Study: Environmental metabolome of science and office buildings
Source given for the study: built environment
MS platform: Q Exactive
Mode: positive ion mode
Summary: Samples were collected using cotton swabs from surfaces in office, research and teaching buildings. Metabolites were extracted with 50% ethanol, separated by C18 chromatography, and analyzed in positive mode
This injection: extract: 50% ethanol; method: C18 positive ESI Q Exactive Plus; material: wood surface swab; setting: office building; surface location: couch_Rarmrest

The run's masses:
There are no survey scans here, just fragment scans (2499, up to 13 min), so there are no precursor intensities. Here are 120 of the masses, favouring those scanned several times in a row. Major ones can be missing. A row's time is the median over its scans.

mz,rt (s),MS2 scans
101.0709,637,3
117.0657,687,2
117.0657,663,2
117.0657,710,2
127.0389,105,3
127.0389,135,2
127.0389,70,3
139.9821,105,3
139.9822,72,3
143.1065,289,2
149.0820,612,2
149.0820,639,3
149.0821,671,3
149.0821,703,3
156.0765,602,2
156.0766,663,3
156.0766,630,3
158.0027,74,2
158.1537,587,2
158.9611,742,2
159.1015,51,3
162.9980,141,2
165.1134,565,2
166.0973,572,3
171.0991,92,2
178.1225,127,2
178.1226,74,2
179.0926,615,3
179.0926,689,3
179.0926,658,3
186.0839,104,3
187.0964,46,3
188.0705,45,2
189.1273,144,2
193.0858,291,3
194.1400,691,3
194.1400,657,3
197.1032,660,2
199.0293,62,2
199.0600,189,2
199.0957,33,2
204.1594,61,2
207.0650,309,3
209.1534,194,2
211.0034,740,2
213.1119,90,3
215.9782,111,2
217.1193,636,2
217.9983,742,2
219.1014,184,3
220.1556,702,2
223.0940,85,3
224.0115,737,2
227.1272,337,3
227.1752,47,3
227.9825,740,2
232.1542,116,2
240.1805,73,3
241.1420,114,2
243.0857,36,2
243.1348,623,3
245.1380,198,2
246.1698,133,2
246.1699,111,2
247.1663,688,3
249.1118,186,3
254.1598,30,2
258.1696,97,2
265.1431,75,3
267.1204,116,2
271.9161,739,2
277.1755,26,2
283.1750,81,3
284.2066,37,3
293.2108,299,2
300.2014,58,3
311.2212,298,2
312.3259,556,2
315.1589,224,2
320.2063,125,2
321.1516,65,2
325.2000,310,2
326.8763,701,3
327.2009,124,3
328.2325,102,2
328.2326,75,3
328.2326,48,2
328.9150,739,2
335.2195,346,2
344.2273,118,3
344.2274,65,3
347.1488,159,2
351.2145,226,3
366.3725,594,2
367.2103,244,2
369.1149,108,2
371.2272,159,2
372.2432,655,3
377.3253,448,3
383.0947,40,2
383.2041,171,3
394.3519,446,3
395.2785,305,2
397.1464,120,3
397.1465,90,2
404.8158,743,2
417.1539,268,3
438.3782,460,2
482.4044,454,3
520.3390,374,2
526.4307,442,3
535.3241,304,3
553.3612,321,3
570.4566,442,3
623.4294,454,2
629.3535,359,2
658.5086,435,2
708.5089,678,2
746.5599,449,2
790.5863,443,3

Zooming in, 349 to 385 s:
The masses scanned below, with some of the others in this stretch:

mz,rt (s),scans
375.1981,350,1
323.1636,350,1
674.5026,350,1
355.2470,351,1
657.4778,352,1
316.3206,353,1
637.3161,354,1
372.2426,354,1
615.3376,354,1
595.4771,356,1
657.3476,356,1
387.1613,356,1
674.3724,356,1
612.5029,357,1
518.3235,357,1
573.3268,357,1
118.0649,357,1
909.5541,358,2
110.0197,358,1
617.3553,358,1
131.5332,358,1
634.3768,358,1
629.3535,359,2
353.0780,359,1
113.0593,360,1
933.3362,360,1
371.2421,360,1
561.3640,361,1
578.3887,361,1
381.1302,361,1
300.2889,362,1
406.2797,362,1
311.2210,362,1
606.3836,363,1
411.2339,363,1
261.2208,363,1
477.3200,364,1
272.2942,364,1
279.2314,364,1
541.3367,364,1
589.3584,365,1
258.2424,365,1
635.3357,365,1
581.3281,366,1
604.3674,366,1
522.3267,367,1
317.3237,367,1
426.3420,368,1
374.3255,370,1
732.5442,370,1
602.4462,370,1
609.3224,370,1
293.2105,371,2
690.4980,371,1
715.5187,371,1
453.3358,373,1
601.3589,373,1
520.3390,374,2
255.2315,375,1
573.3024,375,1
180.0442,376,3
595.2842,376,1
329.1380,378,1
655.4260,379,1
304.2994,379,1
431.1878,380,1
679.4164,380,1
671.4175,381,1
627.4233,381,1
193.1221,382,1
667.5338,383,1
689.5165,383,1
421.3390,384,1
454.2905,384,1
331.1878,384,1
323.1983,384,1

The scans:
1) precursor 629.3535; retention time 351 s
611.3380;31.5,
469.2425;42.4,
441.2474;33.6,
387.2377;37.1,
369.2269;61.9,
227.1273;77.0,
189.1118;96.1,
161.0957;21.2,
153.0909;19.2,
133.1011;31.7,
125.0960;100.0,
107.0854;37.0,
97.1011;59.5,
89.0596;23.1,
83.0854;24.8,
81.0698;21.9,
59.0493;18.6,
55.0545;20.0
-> Small ions: 153.0909 C9H13O2+, 133.1011 C10H13+, 125.0960 C8H13O+, 107.0854 C8H11+, 97.1011 C7H13+, 89.0596 C4H9O2+, 83.0854 C6H11+, 81.0698 C6H9+, 59.0493 C3H7O+, 55.0545 C4H7+. Tentative formulas, best first: C32H53O12+ 0.30. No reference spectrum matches.

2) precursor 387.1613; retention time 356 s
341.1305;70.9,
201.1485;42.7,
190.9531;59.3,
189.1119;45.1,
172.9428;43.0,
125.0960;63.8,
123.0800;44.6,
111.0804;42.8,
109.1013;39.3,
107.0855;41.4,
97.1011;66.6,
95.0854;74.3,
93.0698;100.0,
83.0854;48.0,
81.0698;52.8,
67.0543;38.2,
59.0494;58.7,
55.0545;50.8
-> Small ions: 125.0960 C8H13O+, 123.0800 C8H11O+, 111.0804 C7H11O+, 109.1013 C8H13+, 107.0855 C8H11+, 97.1011 C7H13+, 95.0854 C7H11+, 93.0698 C7H9+, 83.0854 C6H11+, 81.0698 C6H9+, 67.0543 C5H7+, 59.0494 C3H7O+, 55.0545 C4H7+. No formula scored well. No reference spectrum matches.

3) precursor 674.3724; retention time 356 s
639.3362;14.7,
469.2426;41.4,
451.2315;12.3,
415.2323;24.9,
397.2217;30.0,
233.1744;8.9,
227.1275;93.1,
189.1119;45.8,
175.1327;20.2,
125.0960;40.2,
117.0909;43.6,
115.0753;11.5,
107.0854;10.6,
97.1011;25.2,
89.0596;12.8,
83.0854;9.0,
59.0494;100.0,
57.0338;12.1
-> Best ion formula, uncertain: C33H56NO13+. This spectrum alone may not be enough to confirm it. Estimated probability 0.52.
Peak formulas, by exact mass:
- 57.0338 = C3H5O+
- 59.0494 = C3H7O+
- 83.0854 = C6H11+
- 89.0596 = C4H9O2+
- 97.1011 = C7H13+
- 107.0854 = C8H11+
- 115.0753 = C6H11O2+
- 117.0909 = C6H13O2+
- 125.0960 = C8H13O+
- 175.1327 = C9H19O3+
- 189.1119 = C9H17O4+
- 227.1275 = C12H19O4+
- 233.1744 = C12H25O4+
- 397.2217 = C21H33O7+
- 415.2323 = C21H35O8+
- 451.2315 = C24H35O8+
- 469.2426 = C24H37O9+
- 639.3362 = C33H51O12+ (loss of H2O + NH3)

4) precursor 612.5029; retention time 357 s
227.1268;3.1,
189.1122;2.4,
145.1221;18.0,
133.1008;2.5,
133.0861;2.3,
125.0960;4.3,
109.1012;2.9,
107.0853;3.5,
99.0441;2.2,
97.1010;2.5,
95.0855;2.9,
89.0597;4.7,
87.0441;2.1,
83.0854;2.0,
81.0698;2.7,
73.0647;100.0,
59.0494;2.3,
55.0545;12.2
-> Best ion formula, uncertain: C32H70NO9+. Another ion of the same compound would help confirm this. Estimated probability 0.71.
Peak formulas, by exact mass:
- 55.0545 = C4H7+
- 73.0647 = C4H9O+
- 125.0960 = C8H13O+
- 145.1221 = C8H17O2+

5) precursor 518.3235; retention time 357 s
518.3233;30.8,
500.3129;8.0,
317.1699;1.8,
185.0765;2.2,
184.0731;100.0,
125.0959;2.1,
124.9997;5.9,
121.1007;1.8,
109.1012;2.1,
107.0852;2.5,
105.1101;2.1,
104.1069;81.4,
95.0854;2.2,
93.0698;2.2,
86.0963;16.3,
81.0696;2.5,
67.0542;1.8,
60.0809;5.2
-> Level 3: LPC 18:3 | C26H48NO7P | [M+H]+.
Peak formulas, by exact mass:
- 60.0809 = C3H10N+
- 86.0963 = C5H12N+
- 104.1069 = C5H14NO+
- 124.9997 = C2H6O4P+
- 184.0731 = C5H15NO4P+
- 500.3129 = C26H47NO6P+ (loss of H2O)
- 518.3233 = precursor

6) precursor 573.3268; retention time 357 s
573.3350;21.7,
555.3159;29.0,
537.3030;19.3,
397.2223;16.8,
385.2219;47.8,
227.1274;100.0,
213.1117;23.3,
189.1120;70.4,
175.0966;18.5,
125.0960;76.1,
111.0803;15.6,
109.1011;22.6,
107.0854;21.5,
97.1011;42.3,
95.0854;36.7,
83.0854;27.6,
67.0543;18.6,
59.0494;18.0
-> Best ion formula, uncertain: C29H49O11+. Another ion of the same compound would help confirm this. Estimated probability 0.56.
Peak formulas, by exact mass:
- 59.0494 = C3H7O+
- 67.0543 = C5H7+
- 83.0854 = C6H11+
- 95.0854 = C7H11+
- 97.1011 = C7H13+
- 107.0854 = C8H11+
- 109.1011 = C8H13+
- 111.0803 = C7H11O+
- 125.0960 = C8H13O+
- 175.0966 = C8H15O4+
- 189.1120 = C9H17O4+
- 213.1117 = C11H17O4+
- 227.1274 = C12H19O4+
- 385.2219 = C20H33O7+
- 397.2223 = C21H33O7+
- 555.3159 = C29H47O10+ (loss of H2O)

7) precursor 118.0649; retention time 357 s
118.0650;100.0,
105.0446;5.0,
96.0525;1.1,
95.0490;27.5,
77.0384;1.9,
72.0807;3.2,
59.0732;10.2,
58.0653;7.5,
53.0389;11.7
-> Best ion formula, uncertain: C8H8N+.

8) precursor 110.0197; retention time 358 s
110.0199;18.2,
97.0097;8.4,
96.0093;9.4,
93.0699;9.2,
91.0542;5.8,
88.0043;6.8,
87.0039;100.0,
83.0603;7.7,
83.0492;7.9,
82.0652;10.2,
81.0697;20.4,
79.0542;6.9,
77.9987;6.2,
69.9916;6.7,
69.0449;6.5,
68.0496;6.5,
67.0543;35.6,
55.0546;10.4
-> No formula scored well. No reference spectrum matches.

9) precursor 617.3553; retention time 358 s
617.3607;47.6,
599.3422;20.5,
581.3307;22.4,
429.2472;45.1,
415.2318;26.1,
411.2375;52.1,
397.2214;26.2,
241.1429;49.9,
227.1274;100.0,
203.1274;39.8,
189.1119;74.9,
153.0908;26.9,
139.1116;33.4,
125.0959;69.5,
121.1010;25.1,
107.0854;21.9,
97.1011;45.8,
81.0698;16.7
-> Best ion formula, uncertain: C31H53O12+.
Peak formulas, by exact mass:
- 81.0698 = C6H9+
- 97.1011 = C7H13+
- 107.0854 = C8H11+
- 121.1010 = C9H13+
- 125.0959 = C8H13O+
- 139.1116 = C9H15O+
- 153.0908 = C9H13O2+
- 189.1119 = C9H17O4+
- 203.1274 = C10H19O4+
- 227.1274 = C12H19O4+
- 241.1429 = C13H21O4+
- 397.2214 = C21H33O7+
- 411.2375 = C22H35O7+
- 415.2318 = C21H35O8+
- 429.2472 = C22H37O8+
- 581.3307 = C31H49O10+ (loss of 2 H2O)
- 599.3422 = C31H51O11+ (loss of H2O)

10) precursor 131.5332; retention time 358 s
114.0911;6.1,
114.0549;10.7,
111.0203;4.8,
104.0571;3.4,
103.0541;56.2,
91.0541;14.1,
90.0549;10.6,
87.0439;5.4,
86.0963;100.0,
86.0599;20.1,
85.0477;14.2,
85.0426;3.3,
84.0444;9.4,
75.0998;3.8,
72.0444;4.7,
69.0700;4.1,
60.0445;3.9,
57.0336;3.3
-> No formula scored well. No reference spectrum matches.

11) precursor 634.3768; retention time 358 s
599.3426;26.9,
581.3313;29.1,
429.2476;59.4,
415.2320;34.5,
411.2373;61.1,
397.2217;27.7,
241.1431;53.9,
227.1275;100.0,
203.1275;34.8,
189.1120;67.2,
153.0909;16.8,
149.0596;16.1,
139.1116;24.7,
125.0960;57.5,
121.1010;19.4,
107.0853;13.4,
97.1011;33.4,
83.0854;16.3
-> Best ion formula, uncertain: C31H56NO12+.
Peak formulas, by exact mass:
- 83.0854 = C6H11+
- 97.1011 = C7H13+
- 107.0853 = C8H11+
- 121.1010 = C9H13+
- 125.0960 = C8H13O+
- 139.1116 = C9H15O+
- 149.0596 = C9H9O2+
- 153.0909 = C9H13O2+
- 189.1120 = C9H17O4+
- 203.1275 = C10H19O4+
- 227.1275 = C12H19O4+
- 241.1431 = C13H21O4+
- 397.2217 = C21H33O7+
- 411.2373 = C22H35O7+
- 415.2320 = C21H35O8+
- 429.2476 = C22H37O8+
- 581.3313 = C31H49O10+ (loss of 2 H2O + NH3)
- 599.3426 = C31H51O11+ (loss of H2O + NH3)

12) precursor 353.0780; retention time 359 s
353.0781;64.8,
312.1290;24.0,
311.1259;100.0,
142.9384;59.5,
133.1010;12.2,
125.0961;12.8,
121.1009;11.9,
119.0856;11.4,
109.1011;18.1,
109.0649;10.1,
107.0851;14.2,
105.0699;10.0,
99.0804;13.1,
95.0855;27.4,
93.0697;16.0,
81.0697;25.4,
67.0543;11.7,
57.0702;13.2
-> Likely formula C18H18O5 ([M+K]+, ion C18H18KO5+). A better scan would help confirm this. Estimated probability 0.72.
Peak formulas, by exact mass:
- 57.0702 = C4H9+
- 67.0543 = C5H7+
- 81.0697 = C6H9+
- 93.0697 = C7H9+
- 95.0855 = C7H11+
- 99.0804 = C6H11O+
- 105.0699 = C8H9+
- 107.0851 = C8H11+
- 109.0649 = C7H9O+
- 109.1011 = C8H13+
- 119.0856 = C9H11+
- 121.1009 = C9H13+
- 125.0961 = C8H13O+
- 133.1010 = C10H13+
- 142.9384 = C2KO5+
- 353.0781 = precursor

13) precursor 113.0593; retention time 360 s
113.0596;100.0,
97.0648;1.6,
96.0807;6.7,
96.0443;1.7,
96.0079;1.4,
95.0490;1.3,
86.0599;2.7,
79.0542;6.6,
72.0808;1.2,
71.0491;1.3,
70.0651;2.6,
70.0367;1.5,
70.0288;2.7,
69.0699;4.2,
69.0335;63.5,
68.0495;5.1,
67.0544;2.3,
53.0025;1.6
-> Tentatively (Hydroxyethyl)methacrylate, C=C(C)C(=O)OCCO (C6H10O3, [M+H-H2O]+). Estimated probability 0.67.
Peak formulas, by exact mass:
- 69.0335 = C4H5O+ (loss of C2H4O)
- 69.0699 = C5H9+ (loss of CO2)
- 113.0596 = precursor
Structure candidates for C6H10O3 [M+H-H2O]+, most likely first:
- 0.67 (Hydroxyethyl)methacrylate, C=C(C)C(=O)OCCO
- 0.33 not listed

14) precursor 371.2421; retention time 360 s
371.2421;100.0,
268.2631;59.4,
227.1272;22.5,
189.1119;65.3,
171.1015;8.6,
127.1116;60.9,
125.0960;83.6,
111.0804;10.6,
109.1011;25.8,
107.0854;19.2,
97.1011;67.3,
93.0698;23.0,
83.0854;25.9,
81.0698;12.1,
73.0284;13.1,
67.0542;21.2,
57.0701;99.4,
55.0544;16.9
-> Best ion formula, uncertain: C20H35O6+. Estimated probability 0.88.
Peak formulas, by exact mass:
- 55.0544 = C4H7+
- 57.0701 = C4H9+
- 67.0542 = C5H7+
- 73.0284 = C3H5O2+
- 81.0698 = C6H9+
- 83.0854 = C6H11+
- 93.0698 = C7H9+
- 97.1011 = C7H13+
- 107.0854 = C8H11+
- 109.1011 = C8H13+
- 111.0804 = C7H11O+
- 125.0960 = C8H13O+
- 127.1116 = C8H15O+
- 171.1015 = C9H15O3+
- 189.1119 = C9H17O4+
- 227.1272 = C12H19O4+
- 371.2421 = precursor

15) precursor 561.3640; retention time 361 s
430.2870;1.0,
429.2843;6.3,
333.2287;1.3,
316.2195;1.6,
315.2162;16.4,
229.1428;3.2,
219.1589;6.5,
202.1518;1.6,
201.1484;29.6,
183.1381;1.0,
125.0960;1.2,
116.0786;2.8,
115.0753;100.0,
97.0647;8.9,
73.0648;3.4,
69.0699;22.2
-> Small ions: 115.0753 C6H11O2+, 97.0647 C6H9O+, 69.0699 C5H9+. Tentative formulas, best first: C30H49N4O6+ 0.42; C29H53O10+ 0.17. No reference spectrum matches.

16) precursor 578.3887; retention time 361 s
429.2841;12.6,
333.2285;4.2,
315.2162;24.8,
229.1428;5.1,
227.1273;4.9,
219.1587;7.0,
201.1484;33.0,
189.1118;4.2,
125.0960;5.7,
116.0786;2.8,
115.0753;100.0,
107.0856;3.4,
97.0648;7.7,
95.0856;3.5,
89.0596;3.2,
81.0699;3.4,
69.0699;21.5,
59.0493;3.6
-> Best ion formula, uncertain: C29H56NO10+. Estimated probability 0.57.
Peak formulas, by exact mass:
- 69.0699 = C5H9+
- 97.0648 = C6H9O+
- 115.0753 = C6H11O2+
- 125.0960 = C8H13O+
- 189.1118 = C9H17O4+
- 201.1484 = C11H21O3+
- 219.1587 = C11H23O4+
- 227.1273 = C12H19O4+
- 229.1428 = C12H21O4+
- 315.2162 = C17H31O5+
- 429.2841 = C23H41O7+

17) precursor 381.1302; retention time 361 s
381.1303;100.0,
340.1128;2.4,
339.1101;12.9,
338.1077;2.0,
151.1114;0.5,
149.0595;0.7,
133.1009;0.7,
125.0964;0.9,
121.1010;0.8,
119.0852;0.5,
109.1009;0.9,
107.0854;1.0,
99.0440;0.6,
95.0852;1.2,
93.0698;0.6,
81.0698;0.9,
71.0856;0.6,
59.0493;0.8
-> The ion is C20H22NaO6+. Another ion of the same compound would help confirm this.

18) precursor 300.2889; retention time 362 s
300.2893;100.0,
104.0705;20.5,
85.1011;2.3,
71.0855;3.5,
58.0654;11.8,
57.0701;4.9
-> The ion is C18H38NO2+. Estimated probability 1.00.
Peak formulas, by exact mass:
- 57.0701 = C4H9+
- 58.0654 = C3H8N+
- 71.0855 = C5H11+
- 85.1011 = C6H13+
- 104.0705 = C4H10NO2+
- 300.2893 = precursor
Structure candidates, most likely first:
- 0.06 laurcetium, CCCCCCCCCCCC[N+](C)(C)CC(=O)OCC as [M]+
- 0.04 carboxymethyl-dimethyl-tetradecylazanium, CCCCCCCCCCCCCC[N+](C)(C)CC(=O)O as [M+H]+
- 0.90 not listed

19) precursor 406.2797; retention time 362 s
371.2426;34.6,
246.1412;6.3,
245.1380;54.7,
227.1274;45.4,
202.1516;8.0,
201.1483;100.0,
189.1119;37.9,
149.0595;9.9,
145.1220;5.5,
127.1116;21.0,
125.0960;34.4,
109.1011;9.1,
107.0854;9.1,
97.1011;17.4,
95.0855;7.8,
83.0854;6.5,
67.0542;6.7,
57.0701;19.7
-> Best ion formula, uncertain: C20H40NO7+.
Peak formulas, by exact mass:
- 57.0701 = C4H9+
- 67.0542 = C5H7+
- 83.0854 = C6H11+
- 95.0855 = C7H11+
- 97.1011 = C7H13+
- 107.0854 = C8H11+
- 109.1011 = C8H13+
- 125.0960 = C8H13O+
- 127.1116 = C8H15O+
- 145.1220 = C8H17O2+
- 149.0595 = C9H9O2+
- 189.1119 = C9H17O4+
- 201.1483 = C11H21O3+
- 245.1380 = C12H21O5+
- 371.2426 = C20H35O6+ (loss of H2O + NH3)

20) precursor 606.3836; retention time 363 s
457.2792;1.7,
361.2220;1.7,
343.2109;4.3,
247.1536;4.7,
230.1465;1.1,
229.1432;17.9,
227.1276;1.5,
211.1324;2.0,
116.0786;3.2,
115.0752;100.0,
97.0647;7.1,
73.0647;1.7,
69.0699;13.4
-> Likely formula C30H52O11 ([M+NH4]+, ion C30H56NO11+). Estimated probability 0.78.
Peak formulas, by exact mass:
- 69.0699 = C5H9+
- 97.0647 = C6H9O+
- 115.0752 = C6H11O2+
- 229.1432 = C12H21O4+
- 247.1536 = C12H23O5+
- 343.2109 = C18H31O6+
Structure candidates for C30H52O11 [M+NH4]+, most likely first:
- 0.15 O=C(O)CCCCCOC(=O)CCCCCOC(=O)CCCCCOC(=O)CCCCCOC(=O)CCCCCO (in silico)
- 0.85 not listed

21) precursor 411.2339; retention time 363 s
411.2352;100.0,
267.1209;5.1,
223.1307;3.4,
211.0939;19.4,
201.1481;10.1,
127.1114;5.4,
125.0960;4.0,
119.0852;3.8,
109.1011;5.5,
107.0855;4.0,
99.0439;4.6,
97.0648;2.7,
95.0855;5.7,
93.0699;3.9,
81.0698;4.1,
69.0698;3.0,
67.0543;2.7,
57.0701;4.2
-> Best ion formula, uncertain: C20H36NaO7+.
Peak formulas, by exact mass:
- 57.0701 = C4H9+
- 67.0543 = C5H7+
- 69.0698 = C5H9+
- 81.0698 = C6H9+
- 93.0699 = C7H9+
- 95.0855 = C7H11+
- 97.0648 = C6H9O+
- 99.0439 = C5H7O2+
- 107.0855 = C8H11+
- 109.1011 = C8H13+
- 119.0852 = C9H11+
- 125.0960 = C8H13O+
- 127.1114 = C8H15O+
- 201.1481 = C11H21O3+
- 211.0939 = C9H16NaO4+
- 223.1307 = C11H20NaO3+
- 267.1209 = C12H20NaO5+
- 411.2352 = precursor

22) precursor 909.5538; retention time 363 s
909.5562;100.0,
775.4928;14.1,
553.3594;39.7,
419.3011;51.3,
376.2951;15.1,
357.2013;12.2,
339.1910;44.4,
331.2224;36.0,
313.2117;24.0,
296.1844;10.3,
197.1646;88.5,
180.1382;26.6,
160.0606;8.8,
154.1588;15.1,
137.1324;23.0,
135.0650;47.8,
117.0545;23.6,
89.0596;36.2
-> Small ions: 160.0606 C6H10NO4+, 154.1588 C10H20N+, 137.1324 C10H17+, 135.0650 C5H11O4+, 117.0545 C5H9O3+, 89.0596 C4H9O2+. No formula scored well. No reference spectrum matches.

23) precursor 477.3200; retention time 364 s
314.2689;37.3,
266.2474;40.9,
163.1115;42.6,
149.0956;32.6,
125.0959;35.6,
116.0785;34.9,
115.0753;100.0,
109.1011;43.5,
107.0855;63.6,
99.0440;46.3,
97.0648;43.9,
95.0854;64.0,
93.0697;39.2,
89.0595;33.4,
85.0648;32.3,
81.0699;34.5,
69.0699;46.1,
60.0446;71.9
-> The ion is C28H45O6+. A better scan would help confirm this. Estimated probability 0.91.
Peak formulas, by exact mass:
- 69.0699 = C5H9+
- 81.0699 = C6H9+
- 85.0648 = C5H9O+
- 93.0697 = C7H9+
- 95.0854 = C7H11+
- 97.0648 = C6H9O+
- 99.0440 = C5H7O2+
- 107.0855 = C8H11+
- 109.1011 = C8H13+
- 115.0753 = C6H11O2+
- 125.0959 = C8H13O+
- 149.0956 = C10H13O+
- 163.1115 = C11H15O+

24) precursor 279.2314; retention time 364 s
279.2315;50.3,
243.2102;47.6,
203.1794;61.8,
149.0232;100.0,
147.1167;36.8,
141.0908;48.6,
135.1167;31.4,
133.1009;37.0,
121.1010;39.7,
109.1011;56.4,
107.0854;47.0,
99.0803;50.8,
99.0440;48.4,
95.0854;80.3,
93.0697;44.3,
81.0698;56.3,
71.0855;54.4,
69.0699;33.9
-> The ion is C18H31O2+. Estimated probability 1.00.
Peak formulas, by exact mass:
- 69.0699 = C5H9+
- 71.0855 = C5H11+
- 81.0698 = C6H9+
- 93.0697 = C7H9+
- 95.0854 = C7H11+
- 99.0440 = C5H7O2+
- 99.0803 = C6H11O+
- 107.0854 = C8H11+
- 109.1011 = C8H13+
- 121.1010 = C9H13+
- 133.1009 = C10H13+
- 135.1167 = C10H15+
- 141.0908 = C8H13O2+
- 147.1167 = C11H15+
- 203.1794 = C15H23+ (loss of C3H8O2)
- 243.2102 = C18H27+ (loss of 2 H2O)
- 279.2315 = precursor
Structure candidates for C18H30O2 [M+H]+, most likely first:
- 0.05 7-hydroxy-6,10,14-trimethylpentadeca-5,9,13-trien-2-one, CC(=O)CCC=C(C)C(O)CC=C(C)CCC=C(C)C
- 0.03 15-hydroxy-5,9,13-trimethylpentadeca-5,9,13-trien-2-one, CC(=O)CCC(C)=CCCC(C)=CCCC(C)=CCO
- 0.03 CC(=O)CCC=C(CO)CCC=C(C)CCC=C(C)C
- 0.89 not listed

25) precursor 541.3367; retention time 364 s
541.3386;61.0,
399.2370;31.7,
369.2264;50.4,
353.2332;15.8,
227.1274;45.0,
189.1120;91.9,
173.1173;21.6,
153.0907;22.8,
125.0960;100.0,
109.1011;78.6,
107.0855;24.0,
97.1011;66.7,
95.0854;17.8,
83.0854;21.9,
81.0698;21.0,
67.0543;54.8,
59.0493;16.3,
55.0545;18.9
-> Best ion formula, uncertain: C29H49O9+. A better scan would help confirm this. Estimated probability 0.75.
Peak formulas, by exact mass:
- 55.0545 = C4H7+
- 59.0493 = C3H7O+
- 67.0543 = C5H7+
- 81.0698 = C6H9+
- 83.0854 = C6H11+
- 95.0854 = C7H11+
- 97.1011 = C7H13+
- 107.0855 = C8H11+
- 109.1011 = C8H13+
- 125.0960 = C8H13O+
- 153.0907 = C9H13O2+
- 173.1173 = C9H17O3+
- 189.1120 = C9H17O4+
- 227.1274 = C12H19O4+
- 369.2264 = C20H33O6+
- 399.2370 = C21H35O7+
- 541.3386 = precursor

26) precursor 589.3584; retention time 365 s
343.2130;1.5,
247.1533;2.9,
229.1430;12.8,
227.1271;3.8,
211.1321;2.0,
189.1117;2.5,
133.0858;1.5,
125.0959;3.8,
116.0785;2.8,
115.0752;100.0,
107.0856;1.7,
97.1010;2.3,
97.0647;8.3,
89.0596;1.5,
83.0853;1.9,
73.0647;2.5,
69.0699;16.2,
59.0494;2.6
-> Appears at about the same time as scan 20, and together they fit one molecule, C30H52O11, as [M+NH4]+ there and [M+H]+ here. So this ion is probably C30H53O11+.
Peak formulas, by exact mass:
- 69.0699 = C5H9+
- 97.0647 = C6H9O+
- 115.0752 = C6H11O2+
- 229.1430 = C12H21O4+

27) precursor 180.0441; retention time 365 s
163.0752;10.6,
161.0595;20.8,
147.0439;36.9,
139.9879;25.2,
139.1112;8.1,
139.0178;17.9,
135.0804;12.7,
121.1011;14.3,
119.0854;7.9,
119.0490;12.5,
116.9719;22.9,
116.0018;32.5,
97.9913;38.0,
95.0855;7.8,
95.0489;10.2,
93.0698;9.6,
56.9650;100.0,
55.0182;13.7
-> Small ions: 55.0182 C3H3O+. No formula scored well. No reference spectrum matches.

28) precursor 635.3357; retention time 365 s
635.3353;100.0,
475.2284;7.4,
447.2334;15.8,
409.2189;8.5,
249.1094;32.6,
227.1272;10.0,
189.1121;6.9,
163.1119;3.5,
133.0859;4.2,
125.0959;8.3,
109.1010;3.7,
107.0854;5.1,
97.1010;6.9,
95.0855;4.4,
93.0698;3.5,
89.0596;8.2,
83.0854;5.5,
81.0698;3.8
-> Small ions: 163.1119 C11H15O+, 133.0859 C6H13O3+, 125.0959 C8H13O+, 109.1010 C8H13+, 107.0854 C8H11+, 97.1010 C7H13+, 95.0855 C7H11+, 93.0698 C7H9+, 89.0596 C4H9O2+, 83.0854 C6H11+, 81.0698 C6H9+. No formula scored well. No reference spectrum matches.

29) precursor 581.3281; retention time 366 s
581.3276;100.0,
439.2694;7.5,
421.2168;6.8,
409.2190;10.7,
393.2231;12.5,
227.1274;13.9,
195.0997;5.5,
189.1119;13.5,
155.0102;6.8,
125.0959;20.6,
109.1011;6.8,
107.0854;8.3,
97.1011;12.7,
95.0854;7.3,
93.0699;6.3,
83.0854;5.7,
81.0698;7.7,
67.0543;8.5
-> Likely formula C29H50O10 ([M+Na]+, ion C29H50NaO10+). Another ion of the same compound would help confirm this. Estimated probability 0.71.
Peak formulas, by exact mass:
- 67.0543 = C5H7+
- 81.0698 = C6H9+
- 83.0854 = C6H11+
- 93.0699 = C7H9+
- 95.0854 = C7H11+
- 97.1011 = C7H13+
- 107.0854 = C8H11+
- 109.1011 = C8H13+
- 125.0959 = C8H13O+
- 189.1119 = C9H17O4+
- 195.0997 = C9H16NaO3+
- 227.1274 = C12H19O4+
- 393.2231 = C20H34NaO6+
- 409.2190 = C20H34NaO7+
- 439.2694 = C24H39O7+
- 581.3276 = precursor

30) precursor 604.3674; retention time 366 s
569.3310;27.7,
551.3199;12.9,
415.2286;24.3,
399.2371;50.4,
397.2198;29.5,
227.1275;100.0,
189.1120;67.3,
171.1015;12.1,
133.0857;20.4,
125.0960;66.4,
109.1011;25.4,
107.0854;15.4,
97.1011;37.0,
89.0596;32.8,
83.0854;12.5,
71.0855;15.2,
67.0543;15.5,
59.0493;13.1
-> Best ion formula, uncertain: C30H54NO11+.
Peak formulas, by exact mass:
- 59.0493 = C3H7O+
- 67.0543 = C5H7+
- 71.0855 = C5H11+
- 83.0854 = C6H11+
- 89.0596 = C4H9O2+
- 97.1011 = C7H13+
- 107.0854 = C8H11+
- 109.1011 = C8H13+
- 125.0960 = C8H13O+
- 133.0857 = C6H13O3+
- 171.1015 = C9H15O3+
- 189.1120 = C9H17O4+
- 227.1275 = C12H19O4+
- 399.2371 = C21H35O7+
- 551.3199 = C30H47O9+ (loss of 2 H2O + NH3)
- 569.3310 = C30H49O10+ (loss of H2O + NH3)

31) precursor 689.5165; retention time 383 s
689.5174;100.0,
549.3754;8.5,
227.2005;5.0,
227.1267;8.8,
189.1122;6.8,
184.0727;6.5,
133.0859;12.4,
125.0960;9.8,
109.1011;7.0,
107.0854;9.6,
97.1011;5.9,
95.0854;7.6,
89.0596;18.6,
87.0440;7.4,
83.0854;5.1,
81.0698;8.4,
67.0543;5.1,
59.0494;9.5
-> Small ions: 133.0859 C6H13O3+, 125.0960 C8H13O+, 109.1011 C8H13+, 107.0854 C8H11+, 97.1011 C7H13+, 95.0854 C7H11+, 89.0596 C4H9O2+, 87.0440 C4H7O2+, 83.0854 C6H11+, 81.0698 C6H9+, 67.0543 C5H7+, 59.0494 C3H7O+. No formula scored well. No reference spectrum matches.

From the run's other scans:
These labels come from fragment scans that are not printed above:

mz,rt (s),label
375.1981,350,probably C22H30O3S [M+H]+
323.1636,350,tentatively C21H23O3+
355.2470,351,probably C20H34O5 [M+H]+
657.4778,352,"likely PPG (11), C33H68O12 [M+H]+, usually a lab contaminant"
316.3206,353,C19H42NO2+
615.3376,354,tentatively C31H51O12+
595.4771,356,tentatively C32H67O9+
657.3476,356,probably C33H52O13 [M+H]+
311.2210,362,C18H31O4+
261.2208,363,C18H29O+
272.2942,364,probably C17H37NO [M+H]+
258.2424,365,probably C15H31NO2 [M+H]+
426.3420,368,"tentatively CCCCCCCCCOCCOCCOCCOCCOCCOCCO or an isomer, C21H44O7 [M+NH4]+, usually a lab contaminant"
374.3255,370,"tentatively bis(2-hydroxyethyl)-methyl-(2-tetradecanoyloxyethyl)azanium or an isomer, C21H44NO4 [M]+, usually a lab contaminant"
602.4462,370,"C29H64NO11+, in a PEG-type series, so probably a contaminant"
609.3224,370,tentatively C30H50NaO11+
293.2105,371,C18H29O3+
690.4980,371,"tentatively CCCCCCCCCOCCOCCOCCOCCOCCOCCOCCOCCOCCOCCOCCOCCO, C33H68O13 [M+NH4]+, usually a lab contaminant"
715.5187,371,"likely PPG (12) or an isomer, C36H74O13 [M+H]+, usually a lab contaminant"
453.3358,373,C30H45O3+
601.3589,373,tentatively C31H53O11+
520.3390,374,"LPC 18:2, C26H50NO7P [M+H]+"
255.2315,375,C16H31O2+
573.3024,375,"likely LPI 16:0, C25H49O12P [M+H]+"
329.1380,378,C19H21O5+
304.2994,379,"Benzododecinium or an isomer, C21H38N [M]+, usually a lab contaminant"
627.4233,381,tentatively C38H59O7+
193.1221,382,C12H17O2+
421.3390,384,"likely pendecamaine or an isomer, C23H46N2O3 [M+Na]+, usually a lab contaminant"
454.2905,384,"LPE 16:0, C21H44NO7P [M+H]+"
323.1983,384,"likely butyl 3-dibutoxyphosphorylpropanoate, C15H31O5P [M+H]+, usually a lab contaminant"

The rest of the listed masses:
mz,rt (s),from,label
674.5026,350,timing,"probably [M+NH4]+ of the molecule that gives 657.4778 (likely PPG (11)), usually a lab contaminant"
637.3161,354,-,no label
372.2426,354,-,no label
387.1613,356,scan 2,no label
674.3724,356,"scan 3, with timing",probably [M+NH4]+ of the molecule that gives 657.3476 (C33H52O13)
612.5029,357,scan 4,tentatively C32H70NO9+
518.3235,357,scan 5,"LPC 18:3, C26H48NO7P [M+H]+"
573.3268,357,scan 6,tentatively C29H49O11+
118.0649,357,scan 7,tentatively C8H8N+
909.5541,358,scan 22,no label
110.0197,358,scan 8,no label
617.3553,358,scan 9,tentatively C31H53O12+
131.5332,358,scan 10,no label
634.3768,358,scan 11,tentatively C31H56NO12+
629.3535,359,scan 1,no label
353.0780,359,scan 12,probably C18H18O5 [M+K]+
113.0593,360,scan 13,"tentatively (Hydroxyethyl)methacrylate, C6H10O3 [M+H-H2O]+, usually a lab contaminant"
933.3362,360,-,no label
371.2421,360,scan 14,tentatively C20H35O6+
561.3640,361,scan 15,no label
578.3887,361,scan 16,tentatively C29H56NO10+
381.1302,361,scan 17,probably C20H22NaO6+
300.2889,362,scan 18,C18H38NO2+
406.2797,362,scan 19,tentatively C20H40NO7+
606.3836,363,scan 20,probably C30H52O11 [M+NH4]+
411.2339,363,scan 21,tentatively C20H36NaO7+
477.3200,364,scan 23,probably C28H45O6+
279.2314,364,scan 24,C18H31O2+
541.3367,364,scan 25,tentatively C29H49O9+
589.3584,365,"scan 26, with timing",probably [M+H]+ of the molecule that gives 606.3836 (C30H52O11)
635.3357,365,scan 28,no label
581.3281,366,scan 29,probably C29H50O10 [M+Na]+
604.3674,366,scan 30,tentatively C30H54NO11+
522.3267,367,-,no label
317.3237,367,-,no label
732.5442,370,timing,"probably [M+NH4]+ of the molecule that gives 715.5187 (likely PPG (12) or an isomer), usually a lab contaminant"
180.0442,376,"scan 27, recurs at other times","no label (perhaps background, or a peak's tail)"
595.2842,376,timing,probably [M+Na]+ of the molecule that gives 573.3024 (likely LPI 16:0)
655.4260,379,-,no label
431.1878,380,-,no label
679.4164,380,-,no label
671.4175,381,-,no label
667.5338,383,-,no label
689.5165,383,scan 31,no label
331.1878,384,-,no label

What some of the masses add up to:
- At 352 s, 2 masses probably come from one molecule, likely PPG (11) (C33H68O12), usually a lab contaminant: 657.4778 [M+H]+ and 674.5026 [M+NH4]+.
- At 356 s, 2 masses probably come from one molecule, C33H52O13: 657.3476 [M+H]+ and 674.3724 [M+NH4]+.
- At 363 s, 2 masses probably come from one molecule, C30H52O11: 606.3836 [M+NH4]+ and 589.3584 [M+H]+.
- At 371 s, 2 masses probably come from one molecule, likely PPG (12) or an isomer (C36H74O13), usually a lab contaminant: 715.5187 [M+H]+ and 732.5442 [M+NH4]+.
- At 375 s, 2 masses probably come from one molecule, likely LPI 16:0 (C25H49O12P): 573.3024 [M+H]+ and 595.2842 [M+Na]+.